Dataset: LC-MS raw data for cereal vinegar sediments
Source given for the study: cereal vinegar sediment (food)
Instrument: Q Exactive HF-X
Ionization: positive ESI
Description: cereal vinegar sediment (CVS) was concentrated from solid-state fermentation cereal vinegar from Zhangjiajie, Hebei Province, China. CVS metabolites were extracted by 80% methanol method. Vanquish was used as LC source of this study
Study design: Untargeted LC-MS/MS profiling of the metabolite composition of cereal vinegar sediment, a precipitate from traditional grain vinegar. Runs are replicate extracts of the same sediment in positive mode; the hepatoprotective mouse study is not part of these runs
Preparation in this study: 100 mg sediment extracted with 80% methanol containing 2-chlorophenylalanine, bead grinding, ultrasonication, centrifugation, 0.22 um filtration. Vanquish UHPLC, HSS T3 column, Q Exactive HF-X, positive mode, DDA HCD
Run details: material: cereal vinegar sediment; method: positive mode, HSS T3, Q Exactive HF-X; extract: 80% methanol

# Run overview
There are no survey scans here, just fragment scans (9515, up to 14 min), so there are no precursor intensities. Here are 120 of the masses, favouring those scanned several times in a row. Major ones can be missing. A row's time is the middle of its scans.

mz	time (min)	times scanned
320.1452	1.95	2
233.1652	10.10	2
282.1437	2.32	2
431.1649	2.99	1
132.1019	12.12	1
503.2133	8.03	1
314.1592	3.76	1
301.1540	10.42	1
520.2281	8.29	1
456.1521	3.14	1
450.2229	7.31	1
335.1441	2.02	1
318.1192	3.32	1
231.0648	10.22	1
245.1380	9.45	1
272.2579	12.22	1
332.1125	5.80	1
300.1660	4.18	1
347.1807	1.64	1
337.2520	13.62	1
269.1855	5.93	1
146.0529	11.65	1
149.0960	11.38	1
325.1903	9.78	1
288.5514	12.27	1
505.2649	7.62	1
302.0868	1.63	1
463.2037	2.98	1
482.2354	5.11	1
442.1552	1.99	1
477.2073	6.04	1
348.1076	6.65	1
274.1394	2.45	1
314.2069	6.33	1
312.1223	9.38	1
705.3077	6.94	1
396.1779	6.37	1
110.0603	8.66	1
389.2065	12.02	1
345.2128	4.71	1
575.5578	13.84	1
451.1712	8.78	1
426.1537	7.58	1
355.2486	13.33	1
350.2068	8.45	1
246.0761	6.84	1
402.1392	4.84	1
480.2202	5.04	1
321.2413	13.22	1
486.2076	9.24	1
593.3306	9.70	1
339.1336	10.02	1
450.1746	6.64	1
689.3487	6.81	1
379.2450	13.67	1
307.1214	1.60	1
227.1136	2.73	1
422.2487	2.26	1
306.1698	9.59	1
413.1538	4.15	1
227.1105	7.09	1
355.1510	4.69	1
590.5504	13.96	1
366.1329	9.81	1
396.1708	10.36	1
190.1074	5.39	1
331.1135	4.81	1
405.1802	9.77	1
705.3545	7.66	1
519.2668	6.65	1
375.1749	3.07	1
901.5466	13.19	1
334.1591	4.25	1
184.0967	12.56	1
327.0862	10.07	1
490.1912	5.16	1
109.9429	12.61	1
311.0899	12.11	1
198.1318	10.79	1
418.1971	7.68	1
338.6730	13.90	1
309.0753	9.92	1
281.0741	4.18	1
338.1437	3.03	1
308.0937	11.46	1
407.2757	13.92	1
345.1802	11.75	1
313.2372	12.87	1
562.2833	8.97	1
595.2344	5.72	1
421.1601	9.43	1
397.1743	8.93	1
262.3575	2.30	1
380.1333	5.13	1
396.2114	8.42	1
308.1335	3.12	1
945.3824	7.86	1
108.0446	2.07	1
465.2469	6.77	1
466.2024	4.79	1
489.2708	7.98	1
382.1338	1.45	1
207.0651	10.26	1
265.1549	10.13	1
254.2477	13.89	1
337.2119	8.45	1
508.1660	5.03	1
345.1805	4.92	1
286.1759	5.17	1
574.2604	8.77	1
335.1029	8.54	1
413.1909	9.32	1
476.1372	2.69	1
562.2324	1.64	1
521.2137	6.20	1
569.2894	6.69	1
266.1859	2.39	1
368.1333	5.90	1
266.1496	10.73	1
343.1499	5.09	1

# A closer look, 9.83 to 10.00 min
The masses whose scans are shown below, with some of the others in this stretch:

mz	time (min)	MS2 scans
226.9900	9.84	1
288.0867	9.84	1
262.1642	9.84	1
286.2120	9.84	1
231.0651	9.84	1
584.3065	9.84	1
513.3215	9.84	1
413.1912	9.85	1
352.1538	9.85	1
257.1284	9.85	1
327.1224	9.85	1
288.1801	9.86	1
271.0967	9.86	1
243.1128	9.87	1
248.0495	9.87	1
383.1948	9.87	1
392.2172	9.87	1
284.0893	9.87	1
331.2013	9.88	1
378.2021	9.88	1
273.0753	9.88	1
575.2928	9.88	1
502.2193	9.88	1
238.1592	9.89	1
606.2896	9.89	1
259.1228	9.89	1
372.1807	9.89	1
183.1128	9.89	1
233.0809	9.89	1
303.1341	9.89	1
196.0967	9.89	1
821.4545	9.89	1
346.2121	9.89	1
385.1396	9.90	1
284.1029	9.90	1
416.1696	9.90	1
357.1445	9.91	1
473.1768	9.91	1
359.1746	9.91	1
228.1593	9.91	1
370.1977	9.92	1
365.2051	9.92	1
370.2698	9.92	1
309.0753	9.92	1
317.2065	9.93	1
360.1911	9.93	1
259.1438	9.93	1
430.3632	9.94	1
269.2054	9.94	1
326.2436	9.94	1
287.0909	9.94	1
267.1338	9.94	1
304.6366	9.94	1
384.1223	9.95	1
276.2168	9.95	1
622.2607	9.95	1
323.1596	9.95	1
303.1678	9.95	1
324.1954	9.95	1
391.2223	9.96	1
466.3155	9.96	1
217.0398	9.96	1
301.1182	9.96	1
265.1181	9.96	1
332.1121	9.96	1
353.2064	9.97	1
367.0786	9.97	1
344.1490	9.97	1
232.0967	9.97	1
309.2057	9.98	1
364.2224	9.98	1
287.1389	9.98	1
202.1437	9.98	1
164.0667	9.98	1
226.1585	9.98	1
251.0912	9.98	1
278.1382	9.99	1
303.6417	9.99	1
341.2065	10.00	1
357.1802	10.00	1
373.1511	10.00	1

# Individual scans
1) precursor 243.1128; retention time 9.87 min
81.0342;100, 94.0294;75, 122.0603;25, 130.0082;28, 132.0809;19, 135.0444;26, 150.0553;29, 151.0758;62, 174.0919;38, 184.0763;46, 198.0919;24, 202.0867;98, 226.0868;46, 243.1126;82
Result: The ion is best explained as C14H15N2O2+.
Fragment ions: m/z 81.0342 C5H5O+ | m/z 94.0294 C5H4NO+ | m/z 122.0603 C7H8NO+ | m/z 132.0809 C9H10N+ | m/z 135.0444 C8H7O2+ | m/z 150.0553 C8H8NO2+ (C6H7N lost) | m/z 151.0758 C9H11O2+ (C5H4N2 lost) | m/z 174.0919 C11H12NO+ (C3H3NO lost) | m/z 184.0763 C12H10NO+ (C2H5NO lost) | m/z 198.0919 C13H12NO+ (CH3NO lost) | m/z 202.0867 C12H12NO2+ (C2H3N lost) | m/z 226.0868 C14H12NO2+ (NH3 lost) | m/z 243.1126 C14H15N2O2+ precursor

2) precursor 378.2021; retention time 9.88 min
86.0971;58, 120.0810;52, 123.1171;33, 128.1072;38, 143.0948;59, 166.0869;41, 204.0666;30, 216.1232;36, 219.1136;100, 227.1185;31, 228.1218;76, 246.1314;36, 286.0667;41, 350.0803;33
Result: Best ion formula, uncertain: C19H28N3O5+. This ion alone may not settle the call.
Fragment ions: m/z 86.0971 C5H12N+ | m/z 120.0810 C8H10N+ | m/z 123.1171 C9H15+ | m/z 128.1072 C7H14NO+ | m/z 166.0869 C9H12NO2+ | m/z 204.0666 C11H10NO3+ | m/z 216.1232 C10H18NO4+ | m/z 219.1136 C12H15N2O2+ | m/z 227.1185 C14H15N2O+

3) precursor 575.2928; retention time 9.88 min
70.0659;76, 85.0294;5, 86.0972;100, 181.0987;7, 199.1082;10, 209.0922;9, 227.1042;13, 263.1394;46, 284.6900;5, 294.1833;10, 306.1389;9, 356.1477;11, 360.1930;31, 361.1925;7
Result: Fragments with one fitting formula: 86.0972 C5H12N+, 70.0659 C4H8N+. Often a marker: 86.0972 (leucine or isoleucine immonium), 70.0659 (proline immonium); isomers are possible. Formula: undetermined. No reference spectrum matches.

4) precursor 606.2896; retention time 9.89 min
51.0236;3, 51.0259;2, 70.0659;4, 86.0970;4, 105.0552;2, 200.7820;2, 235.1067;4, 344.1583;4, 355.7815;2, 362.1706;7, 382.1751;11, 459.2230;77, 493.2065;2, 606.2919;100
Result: C30H41N5NaO7+; most likely C30H41N5O7 as [M+Na]+. No structure assigned. Likely class: Polypeptides.
Fragment ions: m/z 70.0659 C4H8N+ | m/z 86.0970 C5H12N+ | m/z 235.1067 C10H16N2NaO3+ | m/z 362.1706 C16H25N3NaO5+ | m/z 459.2230 C21H32N4NaO6+ | m/z 606.2919 C30H41N5NaO7+ precursor

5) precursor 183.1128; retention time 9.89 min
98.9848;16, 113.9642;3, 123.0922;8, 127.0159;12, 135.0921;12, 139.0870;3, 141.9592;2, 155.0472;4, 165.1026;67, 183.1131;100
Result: Composition C9H15N2O2+; not identified further.
Fragment ions: m/z 123.0922 C7H11N2+ (C2H4O2 lost) | m/z 135.0921 C8H11N2+ (CH4O2 lost) | m/z 139.0870 C7H11N2O+ (C2H4O lost) | m/z 165.1026 C9H13N2O+ (H2O lost) | m/z 183.1131 C9H15N2O2+ precursor

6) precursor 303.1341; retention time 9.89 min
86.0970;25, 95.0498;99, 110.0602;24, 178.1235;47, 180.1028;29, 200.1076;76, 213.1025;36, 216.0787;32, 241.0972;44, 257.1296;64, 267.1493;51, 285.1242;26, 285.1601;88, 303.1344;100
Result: Composition C16H19N2O4+; not identified further.
Fragment ions: m/z 86.0970 C5H12N+ | m/z 95.0498 C6H7O+ | m/z 110.0602 C6H8NO+ | m/z 178.1235 C11H16NO+ | m/z 180.1028 C10H14NO2+ | m/z 200.1076 C13H14NO+ | m/z 213.1025 C13H13N2O+ (C3H6O3 lost) | m/z 216.0787 C13H12O3+• | m/z 257.1296 C15H17N2O2+ (CH2O2 lost) | m/z 285.1242 C16H17N2O3+ (H2O lost) | m/z 303.1344 C16H19N2O4+ precursor

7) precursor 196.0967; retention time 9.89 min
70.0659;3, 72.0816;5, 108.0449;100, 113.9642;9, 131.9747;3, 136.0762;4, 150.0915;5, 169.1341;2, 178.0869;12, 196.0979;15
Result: Composition C10H14NO3+; not identified further.
Fragment ions: m/z 72.0816 C4H10N+ | m/z 108.0449 C6H6NO+ (C4H8O2 lost) | m/z 150.0915 C9H12NO+ (CH2O2 lost) | m/z 178.0869 C10H12NO2+ (H2O lost) | m/z 196.0979 C10H14NO3+ precursor

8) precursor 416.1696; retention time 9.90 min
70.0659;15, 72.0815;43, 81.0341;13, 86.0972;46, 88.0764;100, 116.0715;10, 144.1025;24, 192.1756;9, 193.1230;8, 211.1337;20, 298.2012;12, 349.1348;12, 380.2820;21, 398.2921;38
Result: Formula candidates: C22H26NO7+, score 0.69. Under C22H26NO7+: assigned ions: 211.1337 C12H19O3+, 193.1230 C12H17O2+, 144.1025 C7H14NO2+, 116.0715 C5H10NO2+, 88.0764 C4H10NO+, 86.0972 C5H12N+, 81.0341 C5H5O+, 72.0815 C4H10N+, 70.0659 C4H8N+. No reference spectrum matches.

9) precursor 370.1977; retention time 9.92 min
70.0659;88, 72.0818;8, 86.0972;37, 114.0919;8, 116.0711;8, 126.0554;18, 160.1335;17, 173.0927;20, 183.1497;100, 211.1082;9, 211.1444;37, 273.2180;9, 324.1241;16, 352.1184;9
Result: C17H28N3O6+; most likely C17H27N3O6 as [M+H]+. No structure assigned.
Fragment ions: m/z 70.0659 C4H8N+ | m/z 72.0818 C4H10N+ | m/z 86.0972 C5H12N+ | m/z 114.0919 C6H12NO+ | m/z 116.0711 C5H10NO2+ | m/z 126.0554 C6H8NO2+ | m/z 160.1335 C8H18NO2+ | m/z 173.0927 C7H13N2O3+ | m/z 183.1497 C10H19N2O+ | m/z 211.1082 C10H15N2O3+ | m/z 211.1444 C11H19N2O2+

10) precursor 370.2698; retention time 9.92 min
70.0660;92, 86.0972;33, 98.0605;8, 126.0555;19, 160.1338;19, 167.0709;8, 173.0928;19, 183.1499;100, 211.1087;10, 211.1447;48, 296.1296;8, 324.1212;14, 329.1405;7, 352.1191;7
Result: C19H36N3O4+; most likely C19H35N3O4 as [M+H]+. No structure assigned.
Fragment ions: m/z 70.0660 C4H8N+ | m/z 86.0972 C5H12N+ | m/z 98.0605 C5H8NO+ | m/z 126.0555 C6H8NO2+ | m/z 160.1338 C8H18NO2+ | m/z 167.0709 C9H11O3+ | m/z 173.0928 C7H13N2O3+ | m/z 183.1499 C10H19N2O+ | m/z 211.1087 C10H15N2O3+ | m/z 211.1447 C11H19N2O2+

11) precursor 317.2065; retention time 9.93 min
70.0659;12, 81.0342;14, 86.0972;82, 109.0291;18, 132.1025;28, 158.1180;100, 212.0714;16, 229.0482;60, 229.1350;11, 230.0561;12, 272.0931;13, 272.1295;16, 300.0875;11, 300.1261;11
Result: C15H29N2O5+; most likely C15H28N2O5 as [M+H]+. No structure assigned.
Fragment ions: m/z 70.0659 C4H8N+ | m/z 81.0342 C5H5O+ | m/z 86.0972 C5H12N+ | m/z 109.0291 C6H5O2+ | m/z 132.1025 C6H14NO2+ | m/z 158.1180 C8H16NO2+ | m/z 229.1350 C14H17N2O+

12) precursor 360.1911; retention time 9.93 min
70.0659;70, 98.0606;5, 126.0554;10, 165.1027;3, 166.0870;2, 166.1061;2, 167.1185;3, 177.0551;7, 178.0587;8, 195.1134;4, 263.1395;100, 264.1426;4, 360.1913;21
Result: Tentatively Pro-Pro-Phe, O=C(O)C(Cc1ccccc1)NC(=O)C1CCCN1C(=O)C1CCCN1 or a related isomer (C19H25N3O4, [M+H]+). Likely class: Polypeptides.
Fragment ions: m/z 70.0659 C4H8N+ | m/z 98.0606 C5H8NO+ | m/z 126.0554 C6H8NO2+ | m/z 177.0551 C10H9O3+ | m/z 195.1134 C10H15N2O2+ | m/z 263.1395 C14H19N2O3+ (C5H7NO lost) | m/z 360.1913 C19H26N3O4+ precursor
Possible structures for C19H25N3O4 [M+H]+ (probability): Pro-Pro-Phe, O=C(O)C(Cc1ccccc1)NC(=O)C1CCCN1C(=O)C1CCCN1: 34% | Pro-Phe-Pro, O=C(NC(Cc1ccccc1)C(=O)N1CCCC1C(=O)O)C1CCCN1: 4% | not listed: 62%

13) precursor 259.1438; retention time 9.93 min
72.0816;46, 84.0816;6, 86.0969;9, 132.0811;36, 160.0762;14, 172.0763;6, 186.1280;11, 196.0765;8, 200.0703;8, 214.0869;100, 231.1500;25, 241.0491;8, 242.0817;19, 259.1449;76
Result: Best ion formula, uncertain: C15H19N2O2+.
Fragment ions: m/z 72.0816 C4H10N+ | m/z 84.0816 C5H10N+ | m/z 86.0969 C5H12N+ | m/z 132.0811 C9H10N+ | m/z 160.0762 C10H10NO+ (C5H9NO lost) | m/z 172.0763 C11H10NO+ (C4H9NO lost) | m/z 186.1280 C13H16N+ (C2H3NO2 lost) | m/z 196.0765 C13H10NO+ | m/z 214.0869 C13H12NO2+ (C2H7N lost) | m/z 231.1500 C14H19N2O+ (CO lost) | m/z 259.1449 C15H19N2O2+ precursor

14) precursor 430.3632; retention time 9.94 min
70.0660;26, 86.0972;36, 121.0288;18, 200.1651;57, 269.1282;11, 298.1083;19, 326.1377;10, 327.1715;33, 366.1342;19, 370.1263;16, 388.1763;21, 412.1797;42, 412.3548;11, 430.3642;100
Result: Precursor loses H2O to 412.3548. Fragments with one fitting formula: 86.0972 C5H12N+, 70.0660 C4H8N+. Often a marker: 86.0972 (leucine or isoleucine immonium), 70.0660 (proline immonium); isomers are possible. Formula: undetermined. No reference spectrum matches.

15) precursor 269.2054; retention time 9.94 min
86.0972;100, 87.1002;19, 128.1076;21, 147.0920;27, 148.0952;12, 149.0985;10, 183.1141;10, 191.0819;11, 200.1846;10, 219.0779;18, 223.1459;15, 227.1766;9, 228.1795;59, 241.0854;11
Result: Fragments with one fitting formula: 86.0972 C5H12N+. Often a marker: 86.0972 (leucine or isoleucine immonium); isomers are possible. Formula candidates: C15H29N2S+, score 0.10. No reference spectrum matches.

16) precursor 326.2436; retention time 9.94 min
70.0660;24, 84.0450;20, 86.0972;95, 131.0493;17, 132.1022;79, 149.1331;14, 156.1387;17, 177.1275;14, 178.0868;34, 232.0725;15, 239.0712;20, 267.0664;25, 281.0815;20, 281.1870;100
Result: Precursor loses C2H7N to 281.1870. Fragments with one fitting formula: 156.1387 C9H18NO+, 149.1331 C11H17+, 132.1022 C6H14NO2+, 86.0972 C5H12N+, 84.0450 C4H6NO+, 70.0660 C4H8N+. Often a marker: 86.0972 (leucine or isoleucine immonium), 84.0450 (glutamate or glutamine fragment), 70.0660 (proline immonium); isomers are possible. Formula candidates: C17H32N3O3+, score 0.47. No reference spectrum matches.

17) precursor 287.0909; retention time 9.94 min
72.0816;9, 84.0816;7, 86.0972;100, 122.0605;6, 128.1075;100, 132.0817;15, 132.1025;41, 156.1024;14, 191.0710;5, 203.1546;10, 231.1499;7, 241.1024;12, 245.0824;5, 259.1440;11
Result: Fragments with one fitting formula: 156.1024 C8H14NO2+, 132.1025 C6H14NO2+, 132.0817 C9H10N+, 128.1075 C7H14NO+, 122.0605 C7H8NO+, 86.0972 C5H12N+, 84.0816 C5H10N+, 72.0816 C4H10N+. Often a marker: 86.0972 (leucine or isoleucine immonium); isomers are possible. Formula: undetermined. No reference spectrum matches.

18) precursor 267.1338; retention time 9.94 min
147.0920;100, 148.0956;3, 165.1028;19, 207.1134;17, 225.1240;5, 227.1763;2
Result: Best ion formula, uncertain: C13H19N2O4+.
Fragment ions: m/z 147.0920 C9H11N2+ | m/z 165.1028 C9H13N2O+ | m/z 207.1134 C11H15N2O2+ (C2H4O2 lost) | m/z 225.1240 C11H17N2O3+ (C2H2O lost)
Possible structures for C13H18N2O4 [M+H]+ (probability): CC(=O)OCC1C(OC(C)=O)CC2CCC1N2C#N: 22% | not listed: 78%

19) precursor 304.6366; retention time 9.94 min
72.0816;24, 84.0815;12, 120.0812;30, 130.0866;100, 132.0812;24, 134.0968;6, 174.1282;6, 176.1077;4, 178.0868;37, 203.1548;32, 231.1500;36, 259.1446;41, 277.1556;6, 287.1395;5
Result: Fragments with one fitting formula: 84.0815 C5H10N+, 72.0816 C4H10N+. Formula: undetermined. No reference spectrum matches.

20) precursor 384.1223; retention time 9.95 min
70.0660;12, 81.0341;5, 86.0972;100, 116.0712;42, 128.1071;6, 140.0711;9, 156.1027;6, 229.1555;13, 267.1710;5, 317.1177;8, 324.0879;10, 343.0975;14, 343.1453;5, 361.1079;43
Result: Fragments with one fitting formula: 156.1027 C8H14NO2+, 140.0711 C7H10NO2+, 116.0712 C5H10NO2+, 86.0972 C5H12N+, 70.0660 C4H8N+. Often a marker: 86.0972 (leucine or isoleucine immonium); isomers are possible. Formula: undetermined. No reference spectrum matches.

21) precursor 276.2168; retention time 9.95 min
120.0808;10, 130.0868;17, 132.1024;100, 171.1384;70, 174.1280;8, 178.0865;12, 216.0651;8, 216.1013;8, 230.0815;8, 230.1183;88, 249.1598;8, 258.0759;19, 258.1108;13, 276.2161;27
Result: C14H30NO4+; most likely C14H29NO4 as [M+H]+. No structure assigned.
Fragment ions: m/z 120.0808 C8H10N+ | m/z 130.0868 C6H12NO2+ | m/z 132.1024 C6H14NO2+ | m/z 171.1384 C10H19O2+ | m/z 174.1280 C12H16N+ | m/z 276.2161 C14H30NO4+ precursor

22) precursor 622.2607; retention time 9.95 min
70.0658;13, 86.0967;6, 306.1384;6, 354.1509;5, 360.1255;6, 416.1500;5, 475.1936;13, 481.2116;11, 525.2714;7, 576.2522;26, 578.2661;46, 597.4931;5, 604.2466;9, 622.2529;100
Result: Fragments with one fitting formula: 86.0967 C5H12N+, 70.0658 C4H8N+. Often a marker: 70.0658 (proline immonium); isomers are possible. Formula: undetermined. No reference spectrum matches.

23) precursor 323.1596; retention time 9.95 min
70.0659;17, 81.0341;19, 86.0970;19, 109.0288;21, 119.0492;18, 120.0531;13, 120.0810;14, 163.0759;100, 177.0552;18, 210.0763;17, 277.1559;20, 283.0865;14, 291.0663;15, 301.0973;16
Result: C16H23N2O5+; most likely C16H22N2O5 as [M+H]+. No structure assigned.
Fragment ions: m/z 70.0659 C4H8N+ | m/z 81.0341 C5H5O+ | m/z 86.0970 C5H12N+ | m/z 109.0288 C6H5O2+ | m/z 119.0492 C8H7O+ | m/z 120.0810 C8H10N+ | m/z 163.0759 C10H11O2+ | m/z 177.0552 C10H9O3+ | m/z 210.0763 C10H12NO4+ | m/z 277.1559 C15H21N2O3+ (CH2O2 lost)

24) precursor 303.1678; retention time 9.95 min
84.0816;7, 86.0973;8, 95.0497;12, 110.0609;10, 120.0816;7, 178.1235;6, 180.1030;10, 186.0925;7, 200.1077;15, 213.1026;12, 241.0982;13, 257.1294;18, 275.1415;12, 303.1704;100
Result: Composition C15H24N2NaO3+; not identified further. Likely class: Carboxylic acids and derivatives. This ion alone may not settle the call.
Fragment ions: m/z 84.0816 C5H10N+ | m/z 86.0973 C5H12N+ | m/z 95.0497 C6H7O+ | m/z 110.0609 C6H8NO+ | m/z 120.0816 C8H10N+ | m/z 178.1235 C11H16NO+ | m/z 180.1030 C10H14NO2+ | m/z 186.0925 C12H12NO+ | m/z 200.1077 C13H14NO+ | m/z 303.1704 C15H24N2NaO3+ precursor

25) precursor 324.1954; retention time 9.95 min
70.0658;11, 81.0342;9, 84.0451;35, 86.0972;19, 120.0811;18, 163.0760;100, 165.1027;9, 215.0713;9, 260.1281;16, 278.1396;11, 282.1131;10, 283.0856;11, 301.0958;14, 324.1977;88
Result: C21H26NO2+; most likely C21H25NO2 as [M+H]+. No structure assigned.
Fragment ions: m/z 70.0658 C4H8N+ | m/z 81.0342 C5H5O+ | m/z 84.0451 C4H6NO+ | m/z 86.0972 C5H12N+ | m/z 120.0811 C8H10N+ | m/z 163.0760 C10H11O2+ | m/z 324.1977 C21H26NO2+ precursor

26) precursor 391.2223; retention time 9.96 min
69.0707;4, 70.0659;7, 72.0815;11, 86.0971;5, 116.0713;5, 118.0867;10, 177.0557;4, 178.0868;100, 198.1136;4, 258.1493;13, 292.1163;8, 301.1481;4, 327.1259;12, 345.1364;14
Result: Fragments with one fitting formula: 118.0867 C5H12NO2+, 116.0713 C5H10NO2+, 86.0971 C5H12N+, 72.0815 C4H10N+, 70.0659 C4H8N+. Formula candidates: C21H31N2O5+, score 0.48. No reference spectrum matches.

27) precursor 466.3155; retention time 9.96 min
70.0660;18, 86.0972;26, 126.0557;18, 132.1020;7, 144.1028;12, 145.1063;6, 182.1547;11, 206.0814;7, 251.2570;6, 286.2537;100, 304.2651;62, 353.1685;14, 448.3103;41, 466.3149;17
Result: C26H44NO6+; most likely C26H43NO6 as [M+H]+. No structure assigned.
Fragment ions: m/z 70.0660 C4H8N+ | m/z 86.0972 C5H12N+ | m/z 126.0557 C6H8NO2+ | m/z 132.1020 C6H14NO2+ | m/z 144.1028 C7H14NO2+ | m/z 182.1547 C11H20NO+ | m/z 206.0814 C11H12NO3+ | m/z 286.2537 C20H32N+ | m/z 304.2651 C20H34NO+ | m/z 466.3149 C26H44NO6+ precursor

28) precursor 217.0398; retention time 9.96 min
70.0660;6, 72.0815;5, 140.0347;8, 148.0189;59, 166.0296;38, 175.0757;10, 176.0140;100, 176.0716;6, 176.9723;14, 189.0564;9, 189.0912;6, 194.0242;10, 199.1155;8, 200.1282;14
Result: Fragments with one fitting formula: 140.0347 C6H6NO3+, 70.0660 C4H8N+. Formula: undetermined. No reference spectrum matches.

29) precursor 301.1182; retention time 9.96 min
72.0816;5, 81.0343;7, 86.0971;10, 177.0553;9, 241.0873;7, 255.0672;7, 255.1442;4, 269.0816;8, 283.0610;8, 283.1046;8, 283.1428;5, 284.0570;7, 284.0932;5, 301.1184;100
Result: Composition C16H17N2O4+; not identified further. This scan alone may not settle the call.

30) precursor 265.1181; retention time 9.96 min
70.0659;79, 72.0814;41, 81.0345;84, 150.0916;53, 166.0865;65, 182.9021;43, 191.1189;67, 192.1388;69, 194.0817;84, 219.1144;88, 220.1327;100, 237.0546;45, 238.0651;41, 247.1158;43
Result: Precursor loses CH2O2 to 219.1144, C2H2O3 to 191.1189. Fragments with one fitting formula: 150.0916 C9H12NO+, 72.0814 C4H10N+, 70.0659 C4H8N+. Often a marker: 70.0659 (proline immonium); isomers are possible. Formula: undetermined. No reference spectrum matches.

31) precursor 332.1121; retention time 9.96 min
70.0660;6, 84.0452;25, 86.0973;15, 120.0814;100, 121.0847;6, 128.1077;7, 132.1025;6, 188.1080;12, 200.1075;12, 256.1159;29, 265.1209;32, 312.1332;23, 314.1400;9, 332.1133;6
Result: C17H18NO6+; most likely C17H17NO6 as [M+H]+. No structure assigned. This scan alone may not settle the call.
Fragment ions: m/z 70.0660 C4H8N+ | m/z 84.0452 C4H6NO+ | m/z 86.0973 C5H12N+ | m/z 120.0814 C8H10N+ | m/z 188.1080 C12H14NO+ | m/z 200.1075 C13H14NO+ | m/z 332.1133 C17H18NO6+ precursor

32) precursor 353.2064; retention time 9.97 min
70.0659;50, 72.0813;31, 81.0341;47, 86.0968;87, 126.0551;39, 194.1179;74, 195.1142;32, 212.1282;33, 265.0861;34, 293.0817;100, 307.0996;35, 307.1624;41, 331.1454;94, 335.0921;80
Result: Best ion formula, uncertain: C18H29N2O5+. This ion alone may not settle the call.

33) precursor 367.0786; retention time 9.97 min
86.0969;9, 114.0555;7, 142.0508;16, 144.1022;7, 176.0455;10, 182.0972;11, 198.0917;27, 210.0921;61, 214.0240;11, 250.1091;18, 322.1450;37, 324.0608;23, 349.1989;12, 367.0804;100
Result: Fragments with one fitting formula: 144.1022 C7H14NO2+, 142.0508 C6H8NO3+, 114.0555 C5H8NO2+, 86.0969 C5H12N+. Often a marker: 86.0969 (leucine or isoleucine immonium); isomers are possible. Formula: undetermined. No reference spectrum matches.

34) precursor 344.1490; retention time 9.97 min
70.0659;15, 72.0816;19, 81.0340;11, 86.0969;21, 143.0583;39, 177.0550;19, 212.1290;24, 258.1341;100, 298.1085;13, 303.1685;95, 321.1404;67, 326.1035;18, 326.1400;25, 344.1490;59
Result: Best ion formula, uncertain: C19H22NO5+. This ion alone may not settle the call.

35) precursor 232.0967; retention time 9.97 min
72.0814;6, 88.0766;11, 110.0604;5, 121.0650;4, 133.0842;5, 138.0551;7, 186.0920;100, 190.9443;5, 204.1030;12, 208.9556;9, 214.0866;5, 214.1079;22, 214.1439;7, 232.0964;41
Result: Composition C13H14NO3+; not identified further.
Fragment ions: m/z 110.0604 C6H8NO+ | m/z 121.0650 C8H9O+ | m/z 138.0551 C7H8NO2+ (C6H6O lost) | m/z 186.0920 C12H12NO+ (CH2O2 lost) | m/z 204.1030 C12H14NO2+ (CO lost) | m/z 214.0866 C13H12NO2+ (H2O lost) | m/z 232.0964 C13H14NO3+ precursor

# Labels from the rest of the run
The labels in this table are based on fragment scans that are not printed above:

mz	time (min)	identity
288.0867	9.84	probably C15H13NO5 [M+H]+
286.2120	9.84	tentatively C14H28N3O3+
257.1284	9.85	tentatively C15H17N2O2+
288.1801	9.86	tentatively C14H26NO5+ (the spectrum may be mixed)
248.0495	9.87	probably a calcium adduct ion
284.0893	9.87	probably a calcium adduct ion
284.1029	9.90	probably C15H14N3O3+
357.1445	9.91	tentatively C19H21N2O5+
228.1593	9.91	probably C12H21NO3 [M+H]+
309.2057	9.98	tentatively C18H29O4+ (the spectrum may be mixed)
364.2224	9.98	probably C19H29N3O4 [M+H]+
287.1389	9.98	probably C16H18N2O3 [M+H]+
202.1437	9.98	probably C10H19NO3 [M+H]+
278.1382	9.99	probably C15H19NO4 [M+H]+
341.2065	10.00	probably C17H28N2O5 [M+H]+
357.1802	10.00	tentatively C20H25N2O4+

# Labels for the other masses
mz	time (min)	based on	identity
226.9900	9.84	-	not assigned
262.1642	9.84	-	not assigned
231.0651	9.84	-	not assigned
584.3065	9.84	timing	probably [M+H]+ of the molecule that gives 606.2896 (C30H41N5O7)
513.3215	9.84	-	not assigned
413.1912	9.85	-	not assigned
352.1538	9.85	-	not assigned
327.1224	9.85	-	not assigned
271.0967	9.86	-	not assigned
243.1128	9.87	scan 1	C14H15N2O2+
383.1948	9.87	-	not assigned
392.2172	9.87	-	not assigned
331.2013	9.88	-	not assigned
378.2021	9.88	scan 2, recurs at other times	tentatively C19H28N3O5+ (perhaps background, or a peak's tail)
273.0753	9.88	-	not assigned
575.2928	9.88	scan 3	not assigned
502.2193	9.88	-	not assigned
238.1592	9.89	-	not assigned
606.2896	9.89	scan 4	probably C30H41N5O7 [M+Na]+
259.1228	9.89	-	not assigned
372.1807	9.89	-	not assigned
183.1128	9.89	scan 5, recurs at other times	C9H15N2O2+ (perhaps background, or a peak's tail)
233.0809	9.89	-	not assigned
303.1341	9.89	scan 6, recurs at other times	C16H19N2O4+ (perhaps background, or a peak's tail)
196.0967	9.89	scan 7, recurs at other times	C10H14NO3+ (perhaps background, or a peak's tail)
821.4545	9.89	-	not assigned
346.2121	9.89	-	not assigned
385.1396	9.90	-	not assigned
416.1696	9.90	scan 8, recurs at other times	not assigned (perhaps background, or a peak's tail)
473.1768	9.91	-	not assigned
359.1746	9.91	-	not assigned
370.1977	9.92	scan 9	probably C17H27N3O6 [M+H]+
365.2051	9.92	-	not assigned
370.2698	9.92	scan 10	probably C19H35N3O4 [M+H]+
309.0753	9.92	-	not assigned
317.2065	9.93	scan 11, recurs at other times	probably C15H28N2O5 [M+H]+ (perhaps background, or a peak's tail)
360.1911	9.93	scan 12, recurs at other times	tentatively Pro-Pro-Phe or an isomer, C19H25N3O4 [M+H]+ (perhaps background, or a peak's tail)
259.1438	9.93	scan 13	tentatively C15H19N2O2+
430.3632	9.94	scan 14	not assigned
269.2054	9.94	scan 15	not assigned
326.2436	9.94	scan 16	not assigned
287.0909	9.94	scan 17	not assigned
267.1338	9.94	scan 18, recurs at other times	tentatively C13H19N2O4+ (perhaps background, or a peak's tail)
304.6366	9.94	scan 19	not assigned
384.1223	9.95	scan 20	not assigned
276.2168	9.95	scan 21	probably C14H29NO4 [M+H]+
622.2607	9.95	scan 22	not assigned
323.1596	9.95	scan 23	probably C16H22N2O5 [M+H]+
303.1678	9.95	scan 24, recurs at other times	probably C15H24N2NaO3+ (perhaps background, or a peak's tail)
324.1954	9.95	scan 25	probably C21H25NO2 [M+H]+
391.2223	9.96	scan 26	not assigned
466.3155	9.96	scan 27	probably C26H43NO6 [M+H]+
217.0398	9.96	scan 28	not assigned
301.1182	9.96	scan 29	probably C16H17N2O4+
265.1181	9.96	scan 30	not assigned
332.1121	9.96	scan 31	probably C17H17NO6 [M+H]+
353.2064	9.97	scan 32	tentatively C18H29N2O5+
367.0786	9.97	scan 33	not assigned
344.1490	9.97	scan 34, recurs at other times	tentatively C19H22NO5+ (perhaps background, or a peak's tail)
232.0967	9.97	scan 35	C13H14NO3+
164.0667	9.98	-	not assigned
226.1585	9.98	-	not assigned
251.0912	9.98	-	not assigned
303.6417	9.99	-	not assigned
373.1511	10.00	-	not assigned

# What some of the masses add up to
- At 9.89 min, 2 masses probably come from one molecule, C30H41N5O7: 606.2896 [M+Na]+ and 584.3065 [M+H]+.